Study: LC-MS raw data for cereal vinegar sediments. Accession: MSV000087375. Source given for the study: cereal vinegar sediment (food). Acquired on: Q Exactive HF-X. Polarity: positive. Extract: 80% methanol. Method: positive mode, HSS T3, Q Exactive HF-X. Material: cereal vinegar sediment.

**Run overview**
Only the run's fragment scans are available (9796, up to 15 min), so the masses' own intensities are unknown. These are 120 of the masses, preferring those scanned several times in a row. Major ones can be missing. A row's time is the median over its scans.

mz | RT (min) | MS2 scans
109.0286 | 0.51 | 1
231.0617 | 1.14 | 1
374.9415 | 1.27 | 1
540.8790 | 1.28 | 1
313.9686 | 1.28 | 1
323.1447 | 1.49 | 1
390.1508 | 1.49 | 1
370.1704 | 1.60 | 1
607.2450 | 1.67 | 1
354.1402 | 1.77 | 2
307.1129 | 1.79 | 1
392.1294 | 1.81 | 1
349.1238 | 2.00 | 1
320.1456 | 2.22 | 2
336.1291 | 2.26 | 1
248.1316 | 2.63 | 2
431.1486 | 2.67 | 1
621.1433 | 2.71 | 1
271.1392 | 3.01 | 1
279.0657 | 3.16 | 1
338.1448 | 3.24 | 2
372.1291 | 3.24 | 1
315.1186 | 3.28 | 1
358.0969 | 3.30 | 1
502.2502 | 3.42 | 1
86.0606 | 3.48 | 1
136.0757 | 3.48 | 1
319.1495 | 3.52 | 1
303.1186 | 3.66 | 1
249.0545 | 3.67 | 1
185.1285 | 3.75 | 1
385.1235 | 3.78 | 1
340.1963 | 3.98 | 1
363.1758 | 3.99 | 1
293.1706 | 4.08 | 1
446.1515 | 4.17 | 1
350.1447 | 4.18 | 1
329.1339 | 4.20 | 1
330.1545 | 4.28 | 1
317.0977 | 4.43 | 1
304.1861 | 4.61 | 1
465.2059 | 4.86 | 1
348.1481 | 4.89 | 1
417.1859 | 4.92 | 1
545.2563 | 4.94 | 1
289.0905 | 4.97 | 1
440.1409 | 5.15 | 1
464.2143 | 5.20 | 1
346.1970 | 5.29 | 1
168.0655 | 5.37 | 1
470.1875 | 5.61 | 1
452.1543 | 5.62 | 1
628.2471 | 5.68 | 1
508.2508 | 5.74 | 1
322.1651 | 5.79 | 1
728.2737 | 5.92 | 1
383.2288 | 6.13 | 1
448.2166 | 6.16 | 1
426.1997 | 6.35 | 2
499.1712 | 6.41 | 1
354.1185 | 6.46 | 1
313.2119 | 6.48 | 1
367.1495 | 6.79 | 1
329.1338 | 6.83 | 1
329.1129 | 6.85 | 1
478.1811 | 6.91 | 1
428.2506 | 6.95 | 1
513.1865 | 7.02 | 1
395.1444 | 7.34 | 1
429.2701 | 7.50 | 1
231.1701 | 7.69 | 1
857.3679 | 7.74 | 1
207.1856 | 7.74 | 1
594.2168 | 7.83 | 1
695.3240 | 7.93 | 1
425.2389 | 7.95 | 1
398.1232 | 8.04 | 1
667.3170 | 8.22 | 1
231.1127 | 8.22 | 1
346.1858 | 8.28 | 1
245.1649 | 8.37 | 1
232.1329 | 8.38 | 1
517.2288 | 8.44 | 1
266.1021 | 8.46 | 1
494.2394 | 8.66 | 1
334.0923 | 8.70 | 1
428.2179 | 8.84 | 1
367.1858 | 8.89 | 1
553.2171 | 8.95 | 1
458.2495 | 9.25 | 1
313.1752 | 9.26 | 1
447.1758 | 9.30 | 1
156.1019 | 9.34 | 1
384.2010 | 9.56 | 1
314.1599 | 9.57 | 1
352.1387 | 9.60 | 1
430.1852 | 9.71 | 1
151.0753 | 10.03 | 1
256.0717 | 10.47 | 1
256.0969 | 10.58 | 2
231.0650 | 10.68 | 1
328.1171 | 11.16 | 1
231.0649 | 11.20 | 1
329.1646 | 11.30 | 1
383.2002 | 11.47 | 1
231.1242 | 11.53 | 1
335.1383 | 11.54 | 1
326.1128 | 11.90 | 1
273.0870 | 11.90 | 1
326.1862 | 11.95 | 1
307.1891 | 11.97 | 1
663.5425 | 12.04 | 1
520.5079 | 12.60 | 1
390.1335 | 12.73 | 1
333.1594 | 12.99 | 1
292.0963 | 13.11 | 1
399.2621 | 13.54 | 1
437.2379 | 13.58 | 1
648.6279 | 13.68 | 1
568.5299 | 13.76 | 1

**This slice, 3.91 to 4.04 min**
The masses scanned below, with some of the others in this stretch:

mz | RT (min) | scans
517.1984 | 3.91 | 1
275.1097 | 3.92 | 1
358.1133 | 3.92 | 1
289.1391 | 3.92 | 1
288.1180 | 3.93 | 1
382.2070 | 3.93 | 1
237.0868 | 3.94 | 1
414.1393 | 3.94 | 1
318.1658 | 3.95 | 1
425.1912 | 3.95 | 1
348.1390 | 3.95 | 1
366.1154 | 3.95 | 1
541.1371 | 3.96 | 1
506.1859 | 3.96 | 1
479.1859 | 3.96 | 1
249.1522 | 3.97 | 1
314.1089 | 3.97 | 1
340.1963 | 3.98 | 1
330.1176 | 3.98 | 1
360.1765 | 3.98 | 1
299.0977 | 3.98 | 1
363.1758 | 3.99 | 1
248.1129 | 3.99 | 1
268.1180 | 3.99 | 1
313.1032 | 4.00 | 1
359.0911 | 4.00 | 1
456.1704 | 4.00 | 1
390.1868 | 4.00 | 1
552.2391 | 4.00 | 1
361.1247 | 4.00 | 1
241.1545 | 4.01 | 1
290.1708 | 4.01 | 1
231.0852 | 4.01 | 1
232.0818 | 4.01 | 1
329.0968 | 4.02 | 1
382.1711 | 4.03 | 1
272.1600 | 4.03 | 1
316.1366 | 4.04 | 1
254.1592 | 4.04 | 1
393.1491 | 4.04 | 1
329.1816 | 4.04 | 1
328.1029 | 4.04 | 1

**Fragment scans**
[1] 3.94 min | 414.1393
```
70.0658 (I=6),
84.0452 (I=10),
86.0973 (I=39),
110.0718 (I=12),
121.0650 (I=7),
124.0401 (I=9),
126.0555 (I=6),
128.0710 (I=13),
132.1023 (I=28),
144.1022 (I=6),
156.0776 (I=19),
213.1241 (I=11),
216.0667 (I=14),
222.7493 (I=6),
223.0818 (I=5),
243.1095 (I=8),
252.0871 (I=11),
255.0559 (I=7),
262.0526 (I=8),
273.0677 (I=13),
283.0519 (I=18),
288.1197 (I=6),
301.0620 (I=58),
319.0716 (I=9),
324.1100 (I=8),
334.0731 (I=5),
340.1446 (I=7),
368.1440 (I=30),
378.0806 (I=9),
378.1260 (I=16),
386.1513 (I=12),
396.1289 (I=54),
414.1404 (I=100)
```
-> Tentative formulas, best first: C18H23F2N3O4P+ 0.67. The first would be C18H22F2N3O4P as [M+H]+. Under C18H23F2N3O4P+: assigned ions: 396.1289 C18H21F2N3O3P+, 340.1446 C15H23N3O4P+, 121.0650 C8H9O+, 110.0718 C5H8N3+, 86.0973 C5H12N+, 84.0452 C4H6NO+, 70.0658 C4H8N+. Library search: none.

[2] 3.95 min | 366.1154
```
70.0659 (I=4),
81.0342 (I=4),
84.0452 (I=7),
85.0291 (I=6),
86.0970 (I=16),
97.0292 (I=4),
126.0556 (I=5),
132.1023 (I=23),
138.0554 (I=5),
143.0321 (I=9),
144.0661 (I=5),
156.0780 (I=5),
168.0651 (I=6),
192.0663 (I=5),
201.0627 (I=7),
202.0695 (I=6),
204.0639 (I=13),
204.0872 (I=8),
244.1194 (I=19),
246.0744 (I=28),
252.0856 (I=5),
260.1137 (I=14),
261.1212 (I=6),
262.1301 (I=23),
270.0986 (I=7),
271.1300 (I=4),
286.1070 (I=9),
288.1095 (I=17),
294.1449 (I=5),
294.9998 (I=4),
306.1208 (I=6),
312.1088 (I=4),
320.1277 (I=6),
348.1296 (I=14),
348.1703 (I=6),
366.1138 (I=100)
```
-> Precursor loses C6H10O5 to 204.0639. Fragments with one fitting formula: 144.0661 C6H10NO3+, 138.0554 C7H8NO2+, 132.1023 C6H14NO2+, 126.0556 C6H8NO2+, 97.0292 C5H5O2+, 86.0970 C5H12N+, 85.0291 C4H5O2+, 84.0452 C4H6NO+, 81.0342 C5H5O+, 70.0659 C4H8N+. Commonly read as 86.0970 (leucine or isoleucine immonium), 84.0452 (glutamate or glutamine fragment), though other structures fit. Tentative formulas, best first: C15H21NNaO8+ 0.17. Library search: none.

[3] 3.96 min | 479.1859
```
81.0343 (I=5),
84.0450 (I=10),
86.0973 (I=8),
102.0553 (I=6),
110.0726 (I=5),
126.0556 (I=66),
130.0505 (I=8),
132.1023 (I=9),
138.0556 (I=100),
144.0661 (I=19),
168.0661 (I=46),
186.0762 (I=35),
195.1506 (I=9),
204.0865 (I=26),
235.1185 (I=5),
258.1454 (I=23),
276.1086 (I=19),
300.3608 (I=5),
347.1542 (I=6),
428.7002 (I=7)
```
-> Likely (NAG)(NAM)-None, CC(=O)NC1C(OC2C(CO)OC(O)C(NC(C)=O)C2OC(C)C(=O)O)OC(CO)C(O)C1O or a close isomer (C19H32N2O13, [M+H-H2O]+). (p = 0.79). Likely class: Organooxygen compounds.
Annotated peaks: 276.1086 C11H18NO7+; 235.1185 C10H19O6+; 195.1506 C11H19N2O+; 186.0762 C8H12NO4+; 168.0661 C8H10NO3+; 144.0661 C6H10NO3+; 138.0556 C7H8NO2+; 132.1023 C6H14NO2+; 130.0505 C5H8NO3+; 126.0556 C6H8NO2+; 102.0553 C4H8NO2+; 86.0973 C5H12N+; 84.0450 C4H6NO+; 81.0343 C5H5O+
Possible structures (probability): (NAG)(NAM)-None, CC(=O)NC1C(OC2C(CO)OC(O)C(NC(C)=O)C2OC(C)C(=O)O)OC(CO)C(O)C1O as [M+H-H2O]+: 0.23; (NAG)(anNAM)-None, CC(=O)NC1C(OC2C3COC(O3)C(NC(C)=O)C2OC(C)C(=O)O)OC(CO)C(O)C1O as [M+H]+: 0.07; beta-MurNAc-(1->4)-GlcpNAc, CC(=O)NC1C(O)OC(CO)C(OC2OC(CO)C(O)C(OC(C)C(=O)O)C2NC(C)=O)C1O as [M+H-H2O]+: 0.07; CC(=O)NC1C(OC(=O)C(C)OC2C(O)C(CO)OC(O)C2NC(C)=O)OC(CO)C(O)C1O as [M+H-H2O]+: 0.03; something else: 0.60

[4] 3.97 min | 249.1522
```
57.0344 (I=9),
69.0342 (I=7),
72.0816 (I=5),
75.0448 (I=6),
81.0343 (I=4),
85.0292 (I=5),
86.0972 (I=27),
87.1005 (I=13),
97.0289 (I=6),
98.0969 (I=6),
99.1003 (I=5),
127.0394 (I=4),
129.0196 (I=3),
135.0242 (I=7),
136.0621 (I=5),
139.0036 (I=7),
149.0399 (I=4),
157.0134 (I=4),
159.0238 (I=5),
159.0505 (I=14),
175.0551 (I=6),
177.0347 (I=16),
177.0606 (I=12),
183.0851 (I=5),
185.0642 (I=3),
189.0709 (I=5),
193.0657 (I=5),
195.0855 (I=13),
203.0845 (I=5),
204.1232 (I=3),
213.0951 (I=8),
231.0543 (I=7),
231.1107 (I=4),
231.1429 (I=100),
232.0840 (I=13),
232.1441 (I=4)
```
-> Precursor loses H2O to 231.1429. Fragments with one fitting formula: 75.0448 C3H7O2+, 57.0344 C3H5O+. No formula scored well. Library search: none.

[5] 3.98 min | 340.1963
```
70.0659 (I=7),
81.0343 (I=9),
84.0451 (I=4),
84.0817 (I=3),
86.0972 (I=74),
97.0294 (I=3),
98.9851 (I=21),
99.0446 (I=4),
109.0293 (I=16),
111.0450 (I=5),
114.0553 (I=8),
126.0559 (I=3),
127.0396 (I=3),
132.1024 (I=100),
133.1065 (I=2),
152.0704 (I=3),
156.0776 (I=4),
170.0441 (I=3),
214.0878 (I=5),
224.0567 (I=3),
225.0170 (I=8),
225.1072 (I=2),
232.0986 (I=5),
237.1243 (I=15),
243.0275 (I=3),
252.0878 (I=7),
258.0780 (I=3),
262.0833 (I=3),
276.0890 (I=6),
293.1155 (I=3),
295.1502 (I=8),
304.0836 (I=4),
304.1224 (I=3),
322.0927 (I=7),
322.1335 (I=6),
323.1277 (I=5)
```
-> Tentative formulas, best first: C14H30NO8+ 0.56. Under C14H30NO8+: assigned ions: 111.0450 C6H7O2+, 109.0293 C6H5O2+, 81.0343 C5H5O+. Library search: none.

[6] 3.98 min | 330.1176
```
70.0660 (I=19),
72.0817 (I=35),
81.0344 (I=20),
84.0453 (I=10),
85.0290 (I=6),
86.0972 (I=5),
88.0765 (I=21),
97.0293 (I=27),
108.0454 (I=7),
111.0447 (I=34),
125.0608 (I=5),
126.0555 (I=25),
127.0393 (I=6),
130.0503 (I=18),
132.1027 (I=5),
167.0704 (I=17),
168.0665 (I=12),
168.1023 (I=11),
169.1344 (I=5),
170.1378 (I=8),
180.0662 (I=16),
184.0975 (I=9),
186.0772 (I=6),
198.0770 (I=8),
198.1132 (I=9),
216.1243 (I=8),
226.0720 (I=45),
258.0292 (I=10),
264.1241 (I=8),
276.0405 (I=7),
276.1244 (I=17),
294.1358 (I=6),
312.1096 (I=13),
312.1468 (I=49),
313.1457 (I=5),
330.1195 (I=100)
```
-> Ion formula C14H20NO8+; adduct and structure open. Possibly formed in the source. (p = 0.96).
Annotated peaks: 330.1195 precursor; 312.1096 C14H18NO7+ (H2O lost); 226.0720 C10H12NO5+; 216.1243 C10H18NO4+; 198.1132 C10H16NO3+; 198.0770 C9H12NO4+; 186.0772 C8H12NO4+; 184.0975 C9H14NO3+; 180.0662 C9H10NO3+; 168.1023 C9H14NO2+; 168.0665 C8H10NO3+; 167.0704 C9H11O3+; 132.1027 C6H14NO2+; 130.0503 C5H8NO3+; 127.0393 C6H7O3+; 126.0555 C6H8NO2+; 125.0608 C7H9O2+; 111.0447 C6H7O2+; 108.0454 C6H6NO+; 97.0293 C5H5O2+; 88.0765 C4H10NO+; 86.0972 C5H12N+; 85.0290 C4H5O2+; 84.0453 C4H6NO+; 81.0344 C5H5O+; 72.0817 C4H10N+; 70.0660 C4H8N+

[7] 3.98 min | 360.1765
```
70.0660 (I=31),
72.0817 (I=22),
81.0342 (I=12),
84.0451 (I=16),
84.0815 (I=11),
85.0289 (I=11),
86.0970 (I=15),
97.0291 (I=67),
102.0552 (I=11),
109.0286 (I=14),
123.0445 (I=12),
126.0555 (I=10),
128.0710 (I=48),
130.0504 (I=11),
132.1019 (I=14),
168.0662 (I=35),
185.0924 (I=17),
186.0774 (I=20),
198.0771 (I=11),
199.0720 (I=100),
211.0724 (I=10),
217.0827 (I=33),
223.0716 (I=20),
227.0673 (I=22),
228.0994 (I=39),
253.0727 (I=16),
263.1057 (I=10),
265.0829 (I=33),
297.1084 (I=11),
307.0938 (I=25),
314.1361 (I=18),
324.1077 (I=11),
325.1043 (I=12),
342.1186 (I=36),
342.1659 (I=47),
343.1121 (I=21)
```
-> Precursor loses C2H6O to 314.1361. Fragments with one fitting formula: 168.0662 C8H10NO3+, 130.0504 C5H8NO3+, 128.0710 C6H10NO2+, 126.0555 C6H8NO2+, 123.0445 C7H7O2+, 109.0286 C6H5O2+, 102.0552 C4H8NO2+, 97.0291 C5H5O2+, 86.0970 C5H12N+, 85.0289 C4H5O2+, 84.0815 C5H10N+, 84.0451 C4H6NO+, 81.0342 C5H5O+, 72.0817 C4H10N+, 70.0660 C4H8N+. Commonly read as 84.0451 (glutamate or glutamine fragment), 70.0660 (proline immonium), though other structures fit. No formula scored well. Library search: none.

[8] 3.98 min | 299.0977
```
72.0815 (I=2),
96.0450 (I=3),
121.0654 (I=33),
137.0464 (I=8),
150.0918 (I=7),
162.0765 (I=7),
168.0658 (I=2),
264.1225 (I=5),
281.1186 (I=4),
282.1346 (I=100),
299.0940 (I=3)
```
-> Fragments with one fitting formula: 137.0464 C5H5N4O+. No formula scored well. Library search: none.

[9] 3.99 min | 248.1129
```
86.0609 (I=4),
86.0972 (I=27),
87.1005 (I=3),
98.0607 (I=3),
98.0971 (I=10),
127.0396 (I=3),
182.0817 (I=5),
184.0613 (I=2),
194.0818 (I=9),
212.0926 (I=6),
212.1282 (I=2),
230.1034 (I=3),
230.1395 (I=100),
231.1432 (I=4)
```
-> Ion C10H18NO6+, likely [M+H]+ of C10H17NO6; structure open. Some main peaks are unassigned, so the spectrum may be mixed.

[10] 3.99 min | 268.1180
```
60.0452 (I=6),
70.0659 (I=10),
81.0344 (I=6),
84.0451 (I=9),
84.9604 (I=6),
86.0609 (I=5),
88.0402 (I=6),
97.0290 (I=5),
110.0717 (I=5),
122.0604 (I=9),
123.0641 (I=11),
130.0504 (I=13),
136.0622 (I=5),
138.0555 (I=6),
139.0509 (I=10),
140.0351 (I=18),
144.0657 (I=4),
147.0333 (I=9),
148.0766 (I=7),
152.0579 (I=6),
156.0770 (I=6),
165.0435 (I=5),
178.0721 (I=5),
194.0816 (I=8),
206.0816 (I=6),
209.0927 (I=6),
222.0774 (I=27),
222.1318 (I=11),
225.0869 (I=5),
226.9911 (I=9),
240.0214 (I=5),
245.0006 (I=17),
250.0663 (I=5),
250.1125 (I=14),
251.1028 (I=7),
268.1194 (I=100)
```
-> Ion formula probably C13H18NO5+. Another ion of the same compound would help confirm this. (p = 0.67).
Annotated peaks: 268.1194 precursor; 222.0774 C11H12NO4+ (C2H6O lost); 206.0816 C11H12NO3+ (C2H6O2 lost); 194.0816 C10H12NO3+ (C3H6O2 lost); 178.0721 C6H12NO5+ (C7H6 lost); 165.0435 C8H7NO3+•; 148.0766 C9H10NO+; 144.0657 C6H10NO3+; 140.0351 C6H6NO3+; 138.0555 C7H8NO2+; 130.0504 C5H8NO3+; 122.0604 C7H8NO+; 97.0290 C5H5O2+; 88.0402 C3H6NO2+; 86.0609 C4H8NO+; 84.0451 C4H6NO+; 81.0344 C5H5O+; 70.0659 C4H8N+; 60.0452 C2H6NO+

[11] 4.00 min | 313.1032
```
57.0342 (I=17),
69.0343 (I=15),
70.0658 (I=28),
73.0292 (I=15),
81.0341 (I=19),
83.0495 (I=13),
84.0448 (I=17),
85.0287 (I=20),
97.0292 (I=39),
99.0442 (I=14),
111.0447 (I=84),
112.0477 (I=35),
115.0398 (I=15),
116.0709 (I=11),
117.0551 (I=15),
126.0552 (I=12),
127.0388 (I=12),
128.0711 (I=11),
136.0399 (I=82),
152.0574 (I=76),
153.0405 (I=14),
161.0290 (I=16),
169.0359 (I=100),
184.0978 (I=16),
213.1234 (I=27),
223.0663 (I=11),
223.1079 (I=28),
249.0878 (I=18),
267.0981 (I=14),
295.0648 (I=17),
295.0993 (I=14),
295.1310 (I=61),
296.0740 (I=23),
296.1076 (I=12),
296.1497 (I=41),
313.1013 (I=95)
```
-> Ion formula probably C13H17N2O7+. (p = 0.72).
Annotated peaks: 313.1013 precursor; 267.0981 C12H15N2O5+ (CH2O2 lost); 249.0878 C12H13N2O4+ (CH2O2 + H2O lost); 223.1079 C11H15N2O3+ (C2H2O4 lost); 213.1234 C10H17N2O3+ (C3O4 lost); 184.0978 C9H14NO3+; 169.0359 C4H9O7+; 153.0405 C4H9O6+; 136.0399 C7H6NO2+; 128.0711 C6H10NO2+; 127.0388 C6H7O3+; 126.0552 C6H8NO2+; 117.0551 C5H9O3+; 116.0709 C5H10NO2+; 115.0398 C5H7O3+; 111.0447 C6H7O2+; 99.0442 C5H7O2+; 97.0292 C5H5O2+; 85.0287 C4H5O2+; 84.0448 C4H6NO+; 83.0495 C5H7O+; 81.0341 C5H5O+; 73.0292 C3H5O2+; 70.0658 C4H8N+; 69.0343 C4H5O+; 57.0342 C3H5O+

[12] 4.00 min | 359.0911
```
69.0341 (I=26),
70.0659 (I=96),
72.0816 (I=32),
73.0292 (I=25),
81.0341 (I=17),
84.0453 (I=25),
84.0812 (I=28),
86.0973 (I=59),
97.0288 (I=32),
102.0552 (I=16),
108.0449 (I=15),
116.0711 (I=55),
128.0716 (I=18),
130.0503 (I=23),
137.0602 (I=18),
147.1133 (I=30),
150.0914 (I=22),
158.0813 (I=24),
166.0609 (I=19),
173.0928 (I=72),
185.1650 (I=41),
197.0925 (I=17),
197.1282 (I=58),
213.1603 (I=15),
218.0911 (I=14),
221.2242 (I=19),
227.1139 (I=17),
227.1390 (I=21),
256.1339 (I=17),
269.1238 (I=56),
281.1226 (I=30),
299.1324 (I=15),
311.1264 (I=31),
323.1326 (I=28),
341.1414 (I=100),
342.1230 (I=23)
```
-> Fragments with one fitting formula: 173.0928 C7H13N2O3+, 147.1133 C6H15N2O2+, 130.0503 C5H8NO3+, 128.0716 C6H10NO2+, 116.0711 C5H10NO2+, 108.0449 C6H6NO+, 102.0552 C4H8NO2+, 97.0288 C5H5O2+, 86.0973 C5H12N+, 84.0812 C5H10N+, 84.0453 C4H6NO+, 81.0341 C5H5O+, 73.0292 C3H5O2+, 72.0816 C4H10N+, 70.0659 C4H8N+, 69.0341 C4H5O+. Commonly read as 86.0973 (leucine or isoleucine immonium), 84.0812 (lysine or pipecolate immonium), 84.0453 (glutamate or glutamine fragment), though other structures fit. No formula scored well. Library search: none.

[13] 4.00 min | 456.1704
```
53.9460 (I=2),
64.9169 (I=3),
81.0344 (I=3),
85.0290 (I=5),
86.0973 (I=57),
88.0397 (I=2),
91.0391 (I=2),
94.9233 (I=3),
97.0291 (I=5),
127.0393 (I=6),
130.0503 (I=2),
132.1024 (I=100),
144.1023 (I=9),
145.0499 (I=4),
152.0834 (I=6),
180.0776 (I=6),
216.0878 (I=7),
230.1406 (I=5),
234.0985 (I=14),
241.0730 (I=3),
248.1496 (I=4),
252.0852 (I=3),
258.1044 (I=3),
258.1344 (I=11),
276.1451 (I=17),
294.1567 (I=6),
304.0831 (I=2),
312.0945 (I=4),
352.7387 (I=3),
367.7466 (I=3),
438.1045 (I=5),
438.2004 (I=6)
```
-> Tentative formulas, best first: C17H30NO13+ 0.90. Under C17H30NO13+: assigned product ions: 294.1567 C12H24NO7+, 276.1451 C12H22NO6+, 258.1344 C12H20NO5+, 248.1496 C11H22NO5+, 234.0985 C9H16NO6+, 230.1406 C11H20NO4+, 216.0878 C9H14NO5+, 145.0499 C6H9O4+, 127.0393 C6H7O3+, 97.0291 C5H5O2+, 85.0290 C4H5O2+. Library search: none.

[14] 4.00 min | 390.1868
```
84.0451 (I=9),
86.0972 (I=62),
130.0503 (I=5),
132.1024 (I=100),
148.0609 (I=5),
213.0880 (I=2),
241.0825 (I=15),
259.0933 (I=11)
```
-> Tentatively Glu-Glu-Ile, CCC(C)C(NC(=O)C(CCC(=O)O)NC(=O)C(N)CCC(=O)O)C(=O)O or a related isomer (C16H27N3O8, [M+H]+). (p = 0.50).
Annotated peaks: 259.0933 C10H15N2O6+; 241.0825 C10H13N2O5+; 148.0609 C5H10NO4+; 132.1024 C6H14NO2+; 130.0503 C5H8NO3+; 86.0972 C5H12N+; 84.0451 C4H6NO+
Possible structures for C16H27N3O8 [M+H]+ (probability): Glu-Glu-Ile, CCC(C)C(NC(=O)C(CCC(=O)O)NC(=O)C(N)CCC(=O)O)C(=O)O: 0.30; Glu-Glu-Leu, CC(C)CC(NC(=O)C(CCC(=O)O)NC(=O)C(N)CCC(=O)O)C(=O)O: 0.10; Glu-Ile-Glu, CCC(C)C(NC(=O)C(N)CCC(=O)O)C(=O)NC(CCC(=O)O)C(=O)O: 0.03; something else: 0.57

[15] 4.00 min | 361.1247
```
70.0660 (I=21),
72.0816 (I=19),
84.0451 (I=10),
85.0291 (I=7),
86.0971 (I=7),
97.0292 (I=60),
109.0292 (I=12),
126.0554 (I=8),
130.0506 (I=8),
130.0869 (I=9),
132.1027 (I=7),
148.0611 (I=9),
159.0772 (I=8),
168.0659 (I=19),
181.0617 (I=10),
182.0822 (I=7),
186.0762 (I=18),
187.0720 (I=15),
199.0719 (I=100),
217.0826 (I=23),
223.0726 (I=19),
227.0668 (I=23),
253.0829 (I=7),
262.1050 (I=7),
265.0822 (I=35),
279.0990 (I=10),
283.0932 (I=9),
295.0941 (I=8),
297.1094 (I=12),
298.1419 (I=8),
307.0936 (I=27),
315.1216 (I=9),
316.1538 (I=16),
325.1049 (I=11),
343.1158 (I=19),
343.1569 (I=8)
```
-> Ion C14H21N2O9+, likely [M+H]+ of C14H20N2O9; structure open. (p = 0.86).
Annotated peaks: 343.1158 C14H19N2O8+ (H2O lost); 325.1049 C14H17N2O7+ (2 H2O lost); 307.0936 C14H15N2O6+ (3 H2O lost); 297.1094 C13H17N2O6+ (CH2O2 + H2O lost); 295.0941 C13H15N2O6+; 283.0932 C12H15N2O6+ (C2H6O3 lost); 279.0990 C13H15N2O5+; 265.0822 C12H13N2O5+; 253.0829 C11H13N2O5+; 227.0668 C9H11N2O5+; 223.0726 C10H11N2O4+; 217.0826 C8H13N2O5+; 199.0719 C8H11N2O4+; 187.0720 C7H11N2O4+; 186.0762 C8H12NO4+; 182.0822 C9H12NO3+; 181.0617 C8H9N2O3+; 168.0659 C8H10NO3+; 159.0772 C6H11N2O3+; 148.0611 C5H10NO4+; 132.1027 C6H14NO2+; 130.0869 C6H12NO2+; 130.0506 C5H8NO3+; 126.0554 C6H8NO2+; 109.0292 C6H5O2+; 97.0292 C5H5O2+; 86.0971 C5H12N+; 85.0291 C4H5O2+; 84.0451 C4H6NO+; 72.0816 C4H10N+; 70.0660 C4H8N+

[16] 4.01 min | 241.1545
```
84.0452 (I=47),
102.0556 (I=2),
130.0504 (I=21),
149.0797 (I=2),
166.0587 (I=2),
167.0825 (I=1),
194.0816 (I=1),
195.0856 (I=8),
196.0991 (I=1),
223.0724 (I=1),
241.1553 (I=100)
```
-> Ion formula probably C12H21N2O3+. This spectrum alone may not be enough to confirm it. (p = 0.53).
Annotated peaks: 241.1553 precursor; 130.0504 C5H8NO3+; 84.0452 C4H6NO+

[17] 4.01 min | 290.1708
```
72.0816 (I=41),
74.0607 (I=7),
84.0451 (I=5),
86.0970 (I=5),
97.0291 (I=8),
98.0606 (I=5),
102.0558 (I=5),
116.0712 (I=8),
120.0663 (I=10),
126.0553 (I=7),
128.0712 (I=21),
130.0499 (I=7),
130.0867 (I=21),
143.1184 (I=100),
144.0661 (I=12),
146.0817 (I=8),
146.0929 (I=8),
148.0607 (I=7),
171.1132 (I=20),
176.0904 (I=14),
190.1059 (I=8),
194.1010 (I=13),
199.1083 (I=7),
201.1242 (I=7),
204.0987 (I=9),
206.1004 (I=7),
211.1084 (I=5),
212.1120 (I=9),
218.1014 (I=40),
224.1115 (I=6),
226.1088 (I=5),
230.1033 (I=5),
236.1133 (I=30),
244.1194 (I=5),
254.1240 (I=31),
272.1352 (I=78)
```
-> Ion C12H24N3O5+, likely [M+H]+ of C12H23N3O5; structure open. (p = 0.99).
Annotated peaks: 244.1194 C11H18NO5+ (CH6N2 lost); 230.1033 C10H16NO5+ (C2H8N2 lost); 226.1088 C11H16NO4+; 211.1084 C10H15N2O3+; 204.0987 C7H14N3O4+ (C5H10O lost); 201.1242 C9H17N2O3+ (C3H7NO2 lost); 199.1083 C9H15N2O3+ (C3H9NO2 lost); 171.1132 C8H15N2O2+; 148.0607 C5H10NO4+; 146.0929 C5H12N3O2+; 146.0817 C6H12NO3+; 144.0661 C6H10NO3+; 143.1184 C7H15N2O+; 130.0867 C6H12NO2+; 130.0499 C5H8NO3+; 128.0712 C6H10NO2+; 126.0553 C6H8NO2+; 120.0663 C4H10NO3+; 116.0712 C5H10NO2+; 102.0558 C4H8NO2+; 98.0606 C5H8NO+; 97.0291 C5H5O2+; 86.0970 C5H12N+; 84.0451 C4H6NO+; 74.0607 C3H8NO+; 72.0816 C4H10N+

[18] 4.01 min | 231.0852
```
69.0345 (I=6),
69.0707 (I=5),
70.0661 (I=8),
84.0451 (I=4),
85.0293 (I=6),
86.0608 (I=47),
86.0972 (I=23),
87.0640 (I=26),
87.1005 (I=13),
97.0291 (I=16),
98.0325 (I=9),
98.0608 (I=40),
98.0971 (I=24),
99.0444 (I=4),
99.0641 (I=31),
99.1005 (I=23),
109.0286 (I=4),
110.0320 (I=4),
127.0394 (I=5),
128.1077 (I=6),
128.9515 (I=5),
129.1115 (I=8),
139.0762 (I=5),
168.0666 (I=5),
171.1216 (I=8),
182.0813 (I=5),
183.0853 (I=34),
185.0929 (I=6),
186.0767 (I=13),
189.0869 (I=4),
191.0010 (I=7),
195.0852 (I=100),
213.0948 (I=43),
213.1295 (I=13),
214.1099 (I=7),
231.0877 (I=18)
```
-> Fragments with one fitting formula: 127.0394 C6H7O3+, 98.0608 C5H8NO+, 97.0291 C5H5O2+, 86.0608 C4H8NO+, 70.0661 C4H8N+, 69.0707 C5H9+. No formula scored well. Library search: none.

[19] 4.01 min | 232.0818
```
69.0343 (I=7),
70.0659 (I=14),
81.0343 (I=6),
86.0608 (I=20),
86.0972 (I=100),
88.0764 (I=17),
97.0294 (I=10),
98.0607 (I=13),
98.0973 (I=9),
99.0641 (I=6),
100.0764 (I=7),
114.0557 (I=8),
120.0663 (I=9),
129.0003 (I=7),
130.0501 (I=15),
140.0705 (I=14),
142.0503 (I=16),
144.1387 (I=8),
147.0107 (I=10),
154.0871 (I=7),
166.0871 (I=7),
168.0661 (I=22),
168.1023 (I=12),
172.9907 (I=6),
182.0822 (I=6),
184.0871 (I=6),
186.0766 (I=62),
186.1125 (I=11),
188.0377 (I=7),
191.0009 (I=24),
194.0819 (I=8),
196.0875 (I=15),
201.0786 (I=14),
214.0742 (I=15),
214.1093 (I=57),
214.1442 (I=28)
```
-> Ion formula probably C9H14NO6+. (p = 0.72).
Annotated peaks: 186.0766 C8H12NO4+ (CH2O2 lost); 168.0661 C8H10NO3+ (CH2O2 + H2O lost); 154.0871 C8H12NO2+ (CH2O4 lost); 142.0503 C6H8NO3+ (C3H6O3 lost); 140.0705 C7H10NO2+ (C2H4O4 lost); 130.0501 C5H8NO3+; 120.0663 C4H10NO3+; 114.0557 C5H8NO2+; 100.0764 C5H10NO+; 98.0973 C6H12N+; 98.0607 C5H8NO+; 97.0294 C5H5O2+; 88.0764 C4H10NO+; 86.0972 C5H12N+; 86.0608 C4H8NO+; 81.0343 C5H5O+; 70.0659 C4H8N+; 69.0343 C4H5O+

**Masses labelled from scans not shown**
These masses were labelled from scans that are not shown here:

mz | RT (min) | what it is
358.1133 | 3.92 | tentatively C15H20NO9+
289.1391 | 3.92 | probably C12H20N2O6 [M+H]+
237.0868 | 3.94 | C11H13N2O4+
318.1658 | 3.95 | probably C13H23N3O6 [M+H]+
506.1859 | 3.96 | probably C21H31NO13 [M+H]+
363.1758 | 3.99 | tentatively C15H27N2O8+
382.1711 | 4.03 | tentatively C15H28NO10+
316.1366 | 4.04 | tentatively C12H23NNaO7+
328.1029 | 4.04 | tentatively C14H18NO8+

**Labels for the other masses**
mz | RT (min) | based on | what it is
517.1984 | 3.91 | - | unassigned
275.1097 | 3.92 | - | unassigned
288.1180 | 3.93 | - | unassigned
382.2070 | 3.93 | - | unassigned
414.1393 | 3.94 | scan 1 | unassigned
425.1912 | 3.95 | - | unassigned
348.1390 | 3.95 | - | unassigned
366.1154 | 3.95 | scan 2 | unassigned
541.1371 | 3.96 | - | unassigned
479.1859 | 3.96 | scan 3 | likely (NAG)(NAM)-None or an isomer, C19H32N2O13 [M+H-H2O]+
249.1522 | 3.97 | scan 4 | unassigned
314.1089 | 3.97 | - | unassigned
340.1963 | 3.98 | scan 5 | unassigned
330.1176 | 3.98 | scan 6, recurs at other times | probably C14H20NO8+ (perhaps background, or a peak's tail)
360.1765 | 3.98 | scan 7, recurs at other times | unassigned (perhaps background, or a peak's tail)
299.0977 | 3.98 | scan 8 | unassigned
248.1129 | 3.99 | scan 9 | probably C10H17NO6 [M+H]+ (the spectrum may be mixed)
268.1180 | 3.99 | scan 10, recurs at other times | tentatively C13H18NO5+ (perhaps background, or a peak's tail)
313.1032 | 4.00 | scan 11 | tentatively C13H17N2O7+
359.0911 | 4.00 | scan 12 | unassigned
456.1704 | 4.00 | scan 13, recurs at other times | unassigned (perhaps background, or a peak's tail)
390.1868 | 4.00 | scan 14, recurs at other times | tentatively Glu-Glu-Ile or an isomer, C16H27N3O8 [M+H]+ (perhaps background, or a peak's tail)
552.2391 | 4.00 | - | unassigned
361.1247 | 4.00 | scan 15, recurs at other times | probably C14H20N2O9 [M+H]+ (perhaps background, or a peak's tail)
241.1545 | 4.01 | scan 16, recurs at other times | tentatively C12H21N2O3+ (perhaps background, or a peak's tail)
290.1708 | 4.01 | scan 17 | probably C12H23N3O5 [M+H]+
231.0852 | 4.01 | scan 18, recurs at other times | unassigned (perhaps background, or a peak's tail)
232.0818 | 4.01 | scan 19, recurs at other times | tentatively C9H14NO6+ (perhaps background, or a peak's tail)
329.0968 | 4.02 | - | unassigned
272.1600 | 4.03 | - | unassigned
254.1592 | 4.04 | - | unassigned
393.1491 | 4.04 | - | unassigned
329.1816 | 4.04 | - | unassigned